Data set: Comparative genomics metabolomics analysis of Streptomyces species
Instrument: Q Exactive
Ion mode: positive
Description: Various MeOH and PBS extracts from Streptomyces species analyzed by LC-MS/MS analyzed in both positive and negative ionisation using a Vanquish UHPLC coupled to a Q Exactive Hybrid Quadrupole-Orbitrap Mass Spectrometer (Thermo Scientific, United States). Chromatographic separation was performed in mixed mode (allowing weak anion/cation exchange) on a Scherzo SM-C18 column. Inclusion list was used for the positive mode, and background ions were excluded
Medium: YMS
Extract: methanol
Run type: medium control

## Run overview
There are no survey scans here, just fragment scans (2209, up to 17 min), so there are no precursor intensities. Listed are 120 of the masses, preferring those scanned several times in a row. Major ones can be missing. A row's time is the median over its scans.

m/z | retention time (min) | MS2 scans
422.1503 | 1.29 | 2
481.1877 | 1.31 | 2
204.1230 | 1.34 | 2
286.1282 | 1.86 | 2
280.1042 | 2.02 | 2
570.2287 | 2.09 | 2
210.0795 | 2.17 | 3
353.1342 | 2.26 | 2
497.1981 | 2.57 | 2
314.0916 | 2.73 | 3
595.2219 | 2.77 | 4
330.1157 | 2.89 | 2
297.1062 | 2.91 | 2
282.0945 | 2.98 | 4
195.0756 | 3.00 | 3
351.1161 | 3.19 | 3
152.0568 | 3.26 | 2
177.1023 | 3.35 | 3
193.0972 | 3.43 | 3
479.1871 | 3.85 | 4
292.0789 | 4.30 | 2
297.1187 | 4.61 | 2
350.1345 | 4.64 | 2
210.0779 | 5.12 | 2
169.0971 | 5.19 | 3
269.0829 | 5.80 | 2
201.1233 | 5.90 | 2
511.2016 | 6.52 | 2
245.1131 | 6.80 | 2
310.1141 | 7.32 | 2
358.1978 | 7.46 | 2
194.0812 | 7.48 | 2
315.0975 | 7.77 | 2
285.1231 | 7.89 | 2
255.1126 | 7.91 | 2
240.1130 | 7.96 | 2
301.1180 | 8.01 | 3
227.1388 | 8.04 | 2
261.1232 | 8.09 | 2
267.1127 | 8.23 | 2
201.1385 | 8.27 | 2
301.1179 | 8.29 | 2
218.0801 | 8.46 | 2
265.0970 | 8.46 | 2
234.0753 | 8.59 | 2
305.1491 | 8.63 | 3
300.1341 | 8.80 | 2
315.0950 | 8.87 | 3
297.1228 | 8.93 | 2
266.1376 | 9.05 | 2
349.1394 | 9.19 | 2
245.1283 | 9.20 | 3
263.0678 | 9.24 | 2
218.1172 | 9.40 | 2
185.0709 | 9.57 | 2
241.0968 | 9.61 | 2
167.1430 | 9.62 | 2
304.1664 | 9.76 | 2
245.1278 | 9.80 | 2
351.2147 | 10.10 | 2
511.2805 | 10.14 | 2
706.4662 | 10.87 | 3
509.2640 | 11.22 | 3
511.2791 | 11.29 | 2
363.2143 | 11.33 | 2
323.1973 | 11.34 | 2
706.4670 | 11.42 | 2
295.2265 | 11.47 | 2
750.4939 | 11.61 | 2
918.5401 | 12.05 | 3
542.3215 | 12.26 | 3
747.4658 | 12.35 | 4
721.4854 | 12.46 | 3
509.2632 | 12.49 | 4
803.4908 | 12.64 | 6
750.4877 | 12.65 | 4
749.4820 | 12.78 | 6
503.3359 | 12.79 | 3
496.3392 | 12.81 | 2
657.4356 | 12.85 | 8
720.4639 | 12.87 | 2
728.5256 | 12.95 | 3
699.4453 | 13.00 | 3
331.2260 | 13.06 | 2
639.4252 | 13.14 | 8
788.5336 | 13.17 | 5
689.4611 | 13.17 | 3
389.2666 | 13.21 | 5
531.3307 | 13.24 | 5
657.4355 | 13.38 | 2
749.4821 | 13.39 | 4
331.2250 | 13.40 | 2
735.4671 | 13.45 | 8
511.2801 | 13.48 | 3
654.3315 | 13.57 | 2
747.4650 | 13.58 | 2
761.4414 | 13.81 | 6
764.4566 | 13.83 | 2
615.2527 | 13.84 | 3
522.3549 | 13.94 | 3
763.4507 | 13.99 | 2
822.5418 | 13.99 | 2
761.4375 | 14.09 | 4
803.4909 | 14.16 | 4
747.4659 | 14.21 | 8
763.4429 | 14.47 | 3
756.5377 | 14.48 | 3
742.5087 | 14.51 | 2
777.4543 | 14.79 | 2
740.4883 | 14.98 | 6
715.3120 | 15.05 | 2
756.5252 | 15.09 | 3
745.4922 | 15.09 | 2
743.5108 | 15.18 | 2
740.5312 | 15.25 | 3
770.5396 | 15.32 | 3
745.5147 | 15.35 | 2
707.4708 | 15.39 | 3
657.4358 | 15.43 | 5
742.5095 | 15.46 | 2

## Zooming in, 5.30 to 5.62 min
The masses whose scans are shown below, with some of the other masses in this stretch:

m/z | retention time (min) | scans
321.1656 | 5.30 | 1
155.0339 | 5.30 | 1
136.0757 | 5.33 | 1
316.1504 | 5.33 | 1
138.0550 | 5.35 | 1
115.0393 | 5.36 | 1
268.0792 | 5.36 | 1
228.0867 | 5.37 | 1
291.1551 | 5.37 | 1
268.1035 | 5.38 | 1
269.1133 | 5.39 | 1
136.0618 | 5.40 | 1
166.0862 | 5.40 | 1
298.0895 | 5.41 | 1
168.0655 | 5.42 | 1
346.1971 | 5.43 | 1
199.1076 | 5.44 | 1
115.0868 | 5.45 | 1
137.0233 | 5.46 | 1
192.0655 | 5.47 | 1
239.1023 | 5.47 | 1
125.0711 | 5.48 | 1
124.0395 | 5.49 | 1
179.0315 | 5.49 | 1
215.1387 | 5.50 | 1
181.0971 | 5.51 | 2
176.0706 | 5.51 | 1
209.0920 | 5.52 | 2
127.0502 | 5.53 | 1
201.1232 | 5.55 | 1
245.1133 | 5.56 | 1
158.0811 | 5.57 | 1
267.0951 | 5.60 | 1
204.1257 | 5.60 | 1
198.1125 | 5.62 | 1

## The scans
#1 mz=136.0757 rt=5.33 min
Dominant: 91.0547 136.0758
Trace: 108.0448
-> The ion is C8H10NO+. (p = 1.00).
Annotated peaks: 136.0758: C8H10NO+ precursor; 108.0448: C6H6NO+ (C2H4 lost); 91.0547: C7H7+ (CH3NO lost)

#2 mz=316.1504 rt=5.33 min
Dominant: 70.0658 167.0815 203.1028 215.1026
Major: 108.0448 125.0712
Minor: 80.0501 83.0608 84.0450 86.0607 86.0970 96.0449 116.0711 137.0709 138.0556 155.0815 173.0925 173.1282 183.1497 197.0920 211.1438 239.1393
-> Ion formula probably C13H22N3O6+. (p = 0.63).
Annotated peaks: 239.1393: C12H19N2O3+ (CH3NO3 lost); 215.1026: C9H15N2O4+; 211.1438: C11H19N2O2+; 203.1028: C8H15N2O4+; 197.0920: C9H13N2O3+; 183.1497: C10H19N2O+; 173.1282: C8H17N2O2+; 173.0925: C7H13N2O3+; 167.0815: C8H11N2O2+; 155.0815: C7H11N2O2+; 138.0556: C7H8NO2+; 137.0709: C7H9N2O+; 125.0712: C6H9N2O+; 116.0711: C5H10NO2+; 108.0448: C6H6NO+; 96.0449: C5H6NO+; 86.0970: C5H12N+; 86.0607: C4H8NO+; 84.0450: C4H6NO+; 83.0608: C4H7N2+; 80.0501: C5H6N+; 70.0658: C4H8N+

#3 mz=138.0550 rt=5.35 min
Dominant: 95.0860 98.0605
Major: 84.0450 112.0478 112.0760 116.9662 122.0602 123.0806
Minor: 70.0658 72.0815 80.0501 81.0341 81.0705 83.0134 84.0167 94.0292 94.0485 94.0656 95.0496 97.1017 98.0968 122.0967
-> Ion formula probably C7H8NO2+. Much of the strong signal is not assigned to this ion.

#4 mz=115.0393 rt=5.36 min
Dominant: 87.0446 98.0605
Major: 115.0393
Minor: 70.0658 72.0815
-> Precursor loses CO to 87.0446. Small ions: 87.0446 C4H7O2+.

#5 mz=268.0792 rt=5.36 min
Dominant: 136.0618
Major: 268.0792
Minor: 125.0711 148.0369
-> Small ions: 136.0618 C5H6N5+, 125.0711 C6H9N2O+.

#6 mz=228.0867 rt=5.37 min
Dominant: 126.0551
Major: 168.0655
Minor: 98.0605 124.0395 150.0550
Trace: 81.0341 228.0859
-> The ion is C10H14NO5+. (p = 1.00).
Annotated peaks: 228.0859: C10H14NO5+ precursor; 168.0655: C8H10NO3+ (C2H4O2 lost); 150.0550: C8H8NO2+ (C2H6O3 lost); 126.0551: C6H8NO2+; 124.0395: C6H6NO2+; 98.0605: C5H8NO+; 81.0341: C5H5O+

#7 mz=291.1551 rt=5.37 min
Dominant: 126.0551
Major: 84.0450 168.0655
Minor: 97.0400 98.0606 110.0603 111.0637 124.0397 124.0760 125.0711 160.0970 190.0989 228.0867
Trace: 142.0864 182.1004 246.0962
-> Ion formula probably C12H23N2O6+. (p = 0.64).
Annotated peaks: 228.0867: C10H14NO5+; 160.0970: C7H14NO3+; 142.0864: C7H12NO2+; 126.0551: C6H8NO2+; 125.0711: C6H9N2O+; 124.0760: C7H10NO+; 124.0397: C6H6NO2+; 110.0603: C6H8NO+; 98.0606: C5H8NO+; 97.0400: C4H5N2O+; 84.0450: C4H6NO+

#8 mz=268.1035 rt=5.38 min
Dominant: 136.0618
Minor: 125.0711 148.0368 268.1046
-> Ion formula probably C10H14N5O4+. A better scan would help confirm this. (p = 0.70).
Annotated peaks: 268.1046: C10H14N5O4+ precursor; 136.0618: C5H6N5+; 125.0711: C6H9N2O+
Chance of each structure for C10H13N5O4 [M+H]+: Adenosine, Nc1ncnc2c1ncn2C1OC(CO)C(O)C1O (0.46); other (0.54)

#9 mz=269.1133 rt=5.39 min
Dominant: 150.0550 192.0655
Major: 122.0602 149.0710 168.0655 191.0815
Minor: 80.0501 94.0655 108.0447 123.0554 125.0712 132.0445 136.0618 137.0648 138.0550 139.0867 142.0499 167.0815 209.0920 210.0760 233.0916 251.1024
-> The ion is C12H17N2O5+. This ion alone may not settle the call. (p = 0.96).
Annotated peaks: 251.1024: C12H15N2O4+ (H2O lost); 233.0916: C12H13N2O3+ (2 H2O lost); 210.0760: C10H12NO4+ (C2H5NO lost); 209.0920: C10H13N2O3+ (C2H4O2 lost); 192.0655: C10H10NO3+ (C2H7NO2 lost); 191.0815: C10H11N2O2+ (C2H6O3 lost); 168.0655: C8H10NO3+; 167.0815: C8H11N2O2+; 150.0550: C8H8NO2+; 149.0710: C8H9N2O+; 142.0499: C6H8NO3+; 139.0867: C7H11N2O+; 138.0550: C7H8NO2+; 132.0445: C8H6NO+; 125.0712: C6H9N2O+; 123.0554: C6H7N2O+; 122.0602: C7H8NO+; 108.0447: C6H6NO+; 94.0655: C6H8N+; 80.0501: C5H6N+

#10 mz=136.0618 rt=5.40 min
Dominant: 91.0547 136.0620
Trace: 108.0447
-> The ion is C5H6N5+.

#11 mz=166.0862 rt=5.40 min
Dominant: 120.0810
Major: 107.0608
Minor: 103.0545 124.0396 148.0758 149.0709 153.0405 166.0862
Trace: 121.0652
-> Ion C9H12NO2+, likely [M+H]+ of C9H11NO2; structure open. (p = 0.96).
Annotated peaks: 166.0862: C9H12NO2+ precursor; 148.0758: C9H10NO+ (H2O lost); 124.0396: C6H6NO2+ (C3H6 lost); 121.0652: C8H9O+ (CH3NO lost); 120.0810: C8H10N+ (CH2O2 lost); 103.0545: C8H7+ (CH5NO2 lost)

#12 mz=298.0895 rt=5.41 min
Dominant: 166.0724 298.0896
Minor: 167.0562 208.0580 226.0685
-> The ion is C11H17NNaO7+. A better scan would help confirm this.

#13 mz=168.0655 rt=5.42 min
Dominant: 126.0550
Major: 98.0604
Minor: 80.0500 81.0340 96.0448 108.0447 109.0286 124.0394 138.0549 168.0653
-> The ion is C8H10NO3+. (p = 0.99).
Annotated peaks: 168.0653: C8H10NO3+ precursor; 138.0549: C7H8NO2+ (CH2O lost); 126.0550: C6H8NO2+ (C2H2O lost); 124.0394: C6H6NO2+ (C2H4O lost); 109.0286: C6H5O2+ (C2H5NO lost); 108.0447: C6H6NO+ (C2H4O2 lost); 98.0604: C5H8NO+ (C3H2O2 lost); 96.0448: C5H6NO+ (C3H4O2 lost); 81.0340: C5H5O+ (C3H5NO2 lost); 80.0500: C5H6N+ (C3H4O3 lost)

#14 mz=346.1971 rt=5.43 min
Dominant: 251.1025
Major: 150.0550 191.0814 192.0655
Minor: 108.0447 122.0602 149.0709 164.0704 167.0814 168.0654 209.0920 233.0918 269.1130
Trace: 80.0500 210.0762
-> Ion formula probably C15H28N3O6+. A better scan would help confirm this. (p = 0.78).
Annotated peaks: 269.1130: C12H17N2O5+; 251.1025: C12H15N2O4+; 233.0918: C12H13N2O3+; 168.0654: C8H10NO3+; 167.0814: C8H11N2O2+; 164.0704: C9H10NO2+; 150.0550: C8H8NO2+; 149.0709: C8H9N2O+; 122.0602: C7H8NO+; 108.0447: C6H6NO+; 80.0500: C5H6N+
Chance of each structure for C15H27N3O6 [M+H]+: Leu-Asp-Val, CC(C)CC(N)C(=O)NC(CC(=O)O)C(=O)NC(C(=O)O)C(C)C (0.11); Asp-Ile-Val, CCC(C)C(NC(=O)C(N)CC(=O)O)C(=O)NC(C(=O)O)C(C)C (0.04); Ile-Asp-Val, CCC(C)C(N)C(=O)NC(CC(=O)O)C(=O)NC(C(=O)O)C(C)C (0.04); Asp-Leu-Val, CC(C)CC(NC(=O)C(N)CC(=O)O)C(=O)NC(C(=O)O)C(C)C (0.03); Val-Asp-Ile, CCC(C)C(NC(=O)C(CC(=O)O)NC(=O)C(N)C(C)C)C(=O)O (0.03); other (0.75)

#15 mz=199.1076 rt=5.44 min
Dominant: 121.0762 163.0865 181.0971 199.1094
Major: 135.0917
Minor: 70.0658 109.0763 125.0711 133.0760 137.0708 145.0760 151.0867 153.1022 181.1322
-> Ion C9H15N2O3+, likely [M+H]+ of C9H14N2O3; structure open. (p = 0.98).
Annotated peaks: 199.1094: C9H15N2O3+ precursor; 181.0971: C9H13N2O2+ (H2O lost); 163.0865: C9H11N2O+ (2 H2O lost); 153.1022: C8H13N2O+ (CH2O2 lost); 151.0867: C8H11N2O+ (CH4O2 lost); 145.0760: C9H9N2+ (3 H2O lost); 137.0708: C7H9N2O+ (C2H6O2 lost); 135.0917: C8H11N2+ (CH2O2 + H2O lost); 133.0760: C8H9N2+; 125.0711: C6H9N2O+ (C3H6O2 lost); 121.0762: C7H9N2+ (C2H6O3 lost); 109.0763: C6H9N2+ (C3H6O3 lost); 70.0658: C4H8N+
Chance of each structure for C9H14N2O3 [M+H]+: 2-Methyl-3-(2',3',4'-trihydroxybutyl)pyrazine, Cc1nccnc1CC(O)C(O)CO (0.26); 4-(6-methylpyrazin-2-yl)butane-1,2,3-triol, Cc1cncc(CC(O)C(O)CO)n1 (0.22); other (0.52)

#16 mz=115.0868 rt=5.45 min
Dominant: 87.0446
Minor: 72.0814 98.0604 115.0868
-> Ion C5H11N2O+, likely [M+H]+ of C5H10N2O; structure open. Much of the strong signal is not assigned to this ion.

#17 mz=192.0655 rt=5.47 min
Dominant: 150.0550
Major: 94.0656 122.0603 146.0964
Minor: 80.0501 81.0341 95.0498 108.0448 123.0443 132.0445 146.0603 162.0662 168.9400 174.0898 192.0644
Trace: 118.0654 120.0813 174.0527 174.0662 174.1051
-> The ion is C10H10NO3+. (p = 0.99).
Annotated peaks: 192.0644: C10H10NO3+ precursor; 150.0550: C8H8NO2+ (C2H2O lost); 146.0603: C9H8NO+ (CH2O2 lost); 132.0445: C8H6NO+ (C2H4O2 lost); 123.0443: C7H7O2+ (C3H3NO lost); 122.0603: C7H8NO+ (C3H2O2 lost); 120.0813: C8H10N+ (C2O3 lost); 118.0654: C8H8N+ (C2H2O3 lost); 108.0448: C6H6NO+ (C4H4O2 lost); 95.0498: C6H7O+ (C4H3NO2 lost); 94.0656: C6H8N+ (C4H2O3 lost); 81.0341: C5H5O+; 80.0501: C5H6N+

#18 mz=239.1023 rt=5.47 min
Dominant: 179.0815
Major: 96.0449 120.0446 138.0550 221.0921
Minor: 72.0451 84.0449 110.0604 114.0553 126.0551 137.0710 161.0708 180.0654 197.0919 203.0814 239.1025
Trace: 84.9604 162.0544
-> The ion is C11H15N2O4+. (p = 0.99).
Annotated peaks: 239.1025: C11H15N2O4+ precursor; 221.0921: C11H13N2O3+ (H2O lost); 203.0814: C11H11N2O2+ (2 H2O lost); 197.0919: C9H13N2O3+ (C2H2O lost); 180.0654: C9H10NO3+ (C2H5NO lost); 179.0815: C9H11N2O2+ (C2H4O2 lost); 162.0544: C9H8NO2+ (C2H7NO2 lost); 161.0708: C9H9N2O+ (C2H6O3 lost); 138.0550: C7H8NO2+; 137.0710: C7H9N2O+; 126.0551: C6H8NO2+; 120.0446: C7H6NO+; 114.0553: C5H8NO2+; 110.0604: C6H8NO+; 96.0449: C5H6NO+; 84.0449: C4H6NO+; 72.0451: C3H6NO+

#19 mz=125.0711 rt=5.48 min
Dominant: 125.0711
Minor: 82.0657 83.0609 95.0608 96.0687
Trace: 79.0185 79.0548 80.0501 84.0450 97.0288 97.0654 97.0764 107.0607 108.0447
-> The ion is C6H9N2O+. (p = 0.95).
Annotated peaks: 125.0711: C6H9N2O+ precursor; 108.0447: C6H6NO+ (NH3 lost); 107.0607: C6H7N2+ (H2O lost); 97.0764: C5H9N2+ (CO lost); 95.0608: C5H7N2+ (CH2O lost); 84.0450: C4H6NO+ (C2H3N lost); 83.0609: C4H7N2+ (C2H2O lost); 82.0657: C5H8N+ (HNCO lost); 80.0501: C5H6N+ (CH3NO lost); 79.0185: C5H3O+ (CH6N2 lost)

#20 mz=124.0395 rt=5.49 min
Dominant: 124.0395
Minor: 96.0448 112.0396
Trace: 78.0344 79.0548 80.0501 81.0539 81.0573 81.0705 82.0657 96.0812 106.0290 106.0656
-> Ion C6H6NO2+, likely [M+H]+ of C6H5NO2; structure open. (p = 0.77).
Annotated peaks: 124.0395: C6H6NO2+ precursor; 106.0290: C6H4NO+ (H2O lost); 96.0448: C5H6NO+ (CO lost); 80.0501: C5H6N+ (CO2 lost); 78.0344: C5H4N+ (CH2O2 lost)

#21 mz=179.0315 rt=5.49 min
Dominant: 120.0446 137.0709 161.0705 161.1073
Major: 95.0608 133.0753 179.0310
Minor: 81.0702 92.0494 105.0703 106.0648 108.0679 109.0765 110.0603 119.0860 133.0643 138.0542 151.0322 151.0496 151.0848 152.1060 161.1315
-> Ion formula probably C7H8NaO4+. This ion alone may not settle the call. Much of the strong signal is not assigned to this ion.

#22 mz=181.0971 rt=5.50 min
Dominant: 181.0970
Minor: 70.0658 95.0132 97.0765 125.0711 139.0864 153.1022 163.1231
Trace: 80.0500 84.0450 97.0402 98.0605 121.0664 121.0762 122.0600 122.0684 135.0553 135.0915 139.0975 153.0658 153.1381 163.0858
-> The ion is C9H13N2O2+. (p = 0.99).
Annotated peaks: 181.0970: C9H13N2O2+ precursor; 163.0858: C9H11N2O+ (H2O lost); 153.1022: C8H13N2O+ (CO lost); 153.0658: C7H9N2O2+ (C2H4 lost); 139.0864: C7H11N2O+ (C2H2O lost); 135.0915: C8H11N2+ (CH2O2 lost); 135.0553: C7H7N2O+ (C2H6O lost); 125.0711: C6H9N2O+ (C3H4O lost); 122.0600: C7H8NO+ (C2H5NO lost); 121.0762: C7H9N2+ (C2H4O2 lost); 98.0605: C5H8NO+ (C4H5NO lost); 97.0765: C5H9N2+ (C4H4O2 lost); 97.0402: C4H5N2O+ (C5H8O lost); 95.0132: C5H3O2+ (C4H10N2 lost); 84.0450: C4H6NO+ (C5H7NO lost); 80.0500: C5H6N+; 70.0658: C4H8N+

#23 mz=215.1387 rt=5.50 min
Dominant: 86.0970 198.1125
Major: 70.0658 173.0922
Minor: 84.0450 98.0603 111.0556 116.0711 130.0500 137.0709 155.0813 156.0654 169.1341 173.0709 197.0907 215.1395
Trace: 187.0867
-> Ion C10H19N2O3+, likely [M+H]+ of C10H18N2O3; structure open. (p = 0.91).
Annotated peaks: 215.1395: C10H19N2O3+ precursor; 198.1125: C10H16NO3+ (NH3 lost); 173.0922: C7H13N2O3+ (C3H6 lost); 169.1341: C9H17N2O+ (CH2O2 lost); 156.0654: C7H10NO3+ (C3H9N lost); 155.0813: C7H11N2O2+ (C3H8O lost); 137.0709: C7H9N2O+; 130.0500: C5H8NO3+ (C5H11N lost); 116.0711: C5H10NO2+ (C5H9NO lost); 111.0556: C5H7N2O+; 98.0603: C5H8NO+; 86.0970: C5H12N+; 84.0450: C4H6NO+; 70.0658: C4H8N+

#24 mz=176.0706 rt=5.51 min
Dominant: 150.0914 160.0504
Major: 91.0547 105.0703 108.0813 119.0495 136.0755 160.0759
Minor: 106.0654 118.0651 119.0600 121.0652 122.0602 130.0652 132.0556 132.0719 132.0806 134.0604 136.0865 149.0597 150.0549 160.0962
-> The ion is C10H10NO2+. A better scan would help confirm this.

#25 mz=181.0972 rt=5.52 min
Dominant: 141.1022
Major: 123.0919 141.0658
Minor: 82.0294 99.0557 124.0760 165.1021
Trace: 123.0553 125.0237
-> Ion formula probably C9H13N2O2+. (p = 0.80).
Annotated peaks: 141.0658: C6H9N2O2+ (C3H4 lost); 124.0760: C7H10NO+ (C2H3NO lost); 123.0919: C7H11N2+ (C2H2O2 lost); 123.0553: C6H7N2O+ (C3H6O lost); 99.0557: C4H7N2O+ (C5H6O lost); 82.0294: C4H4NO+ (C5H9NO lost)

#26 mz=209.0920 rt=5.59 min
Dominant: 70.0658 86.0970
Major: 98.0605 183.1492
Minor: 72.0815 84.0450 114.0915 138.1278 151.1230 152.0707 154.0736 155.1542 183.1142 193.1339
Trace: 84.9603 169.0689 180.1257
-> Ion formula probably C10H13N2O3+.

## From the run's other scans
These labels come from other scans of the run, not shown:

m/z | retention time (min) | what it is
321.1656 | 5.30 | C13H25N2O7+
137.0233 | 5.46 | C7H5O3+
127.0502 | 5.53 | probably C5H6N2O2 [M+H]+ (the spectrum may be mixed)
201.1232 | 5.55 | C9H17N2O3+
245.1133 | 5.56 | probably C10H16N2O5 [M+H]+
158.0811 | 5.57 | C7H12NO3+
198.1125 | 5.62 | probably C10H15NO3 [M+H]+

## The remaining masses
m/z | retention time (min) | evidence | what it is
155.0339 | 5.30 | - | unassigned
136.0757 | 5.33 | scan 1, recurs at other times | C8H10NO+ (perhaps background, or a peak's tail)
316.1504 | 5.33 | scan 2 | tentatively C13H22N3O6+
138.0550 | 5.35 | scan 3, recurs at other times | tentatively C7H8NO2+ (the spectrum may be mixed) (perhaps background, or a peak's tail)
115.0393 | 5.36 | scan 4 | unassigned
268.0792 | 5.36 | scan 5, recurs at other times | unassigned (perhaps background, or a peak's tail)
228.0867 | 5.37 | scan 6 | C10H14NO5+
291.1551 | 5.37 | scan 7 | tentatively C12H23N2O6+
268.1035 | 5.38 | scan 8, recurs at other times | tentatively C10H14N5O4+ (perhaps background, or a peak's tail)
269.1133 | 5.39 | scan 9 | probably C12H17N2O5+
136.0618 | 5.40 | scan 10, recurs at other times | probably C5H6N5+ (perhaps background, or a peak's tail)
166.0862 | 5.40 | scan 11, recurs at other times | probably C9H11NO2 [M+H]+ (perhaps background, or a peak's tail)
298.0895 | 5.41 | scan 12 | probably C11H17NNaO7+
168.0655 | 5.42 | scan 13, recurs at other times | C8H10NO3+ (perhaps background, or a peak's tail)
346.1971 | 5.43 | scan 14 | tentatively C15H28N3O6+
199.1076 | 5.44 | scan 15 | probably C9H14N2O3 [M+H]+
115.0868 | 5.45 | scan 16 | probably C5H10N2O [M+H]+ (the spectrum may be mixed)
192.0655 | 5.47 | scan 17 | C10H10NO3+
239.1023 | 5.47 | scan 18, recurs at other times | C11H15N2O4+ (perhaps background, or a peak's tail)
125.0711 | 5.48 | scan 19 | C6H9N2O+
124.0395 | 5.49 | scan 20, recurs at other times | probably C6H5NO2 [M+H]+ (perhaps background, or a peak's tail)
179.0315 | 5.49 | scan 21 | tentatively C7H8NaO4+ (the spectrum may be mixed)
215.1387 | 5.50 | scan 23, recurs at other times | probably C10H18N2O3 [M+H]+ (perhaps background, or a peak's tail)
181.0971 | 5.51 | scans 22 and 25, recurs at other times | C9H13N2O2+ (perhaps background, or a peak's tail)
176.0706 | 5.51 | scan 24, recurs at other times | probably C10H10NO2+ (perhaps background, or a peak's tail)
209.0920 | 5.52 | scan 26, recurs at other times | tentatively C10H13N2O3+ (perhaps background, or a peak's tail)
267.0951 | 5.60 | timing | probably [M+Na]+ of the molecule that gives 245.1133 (C10H16N2O5)
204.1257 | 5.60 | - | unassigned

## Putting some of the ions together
- At 5.56 min, 2 masses probably come from one molecule, C10H16N2O5: 245.1133 [M+H]+ and 267.0951 [M+Na]+.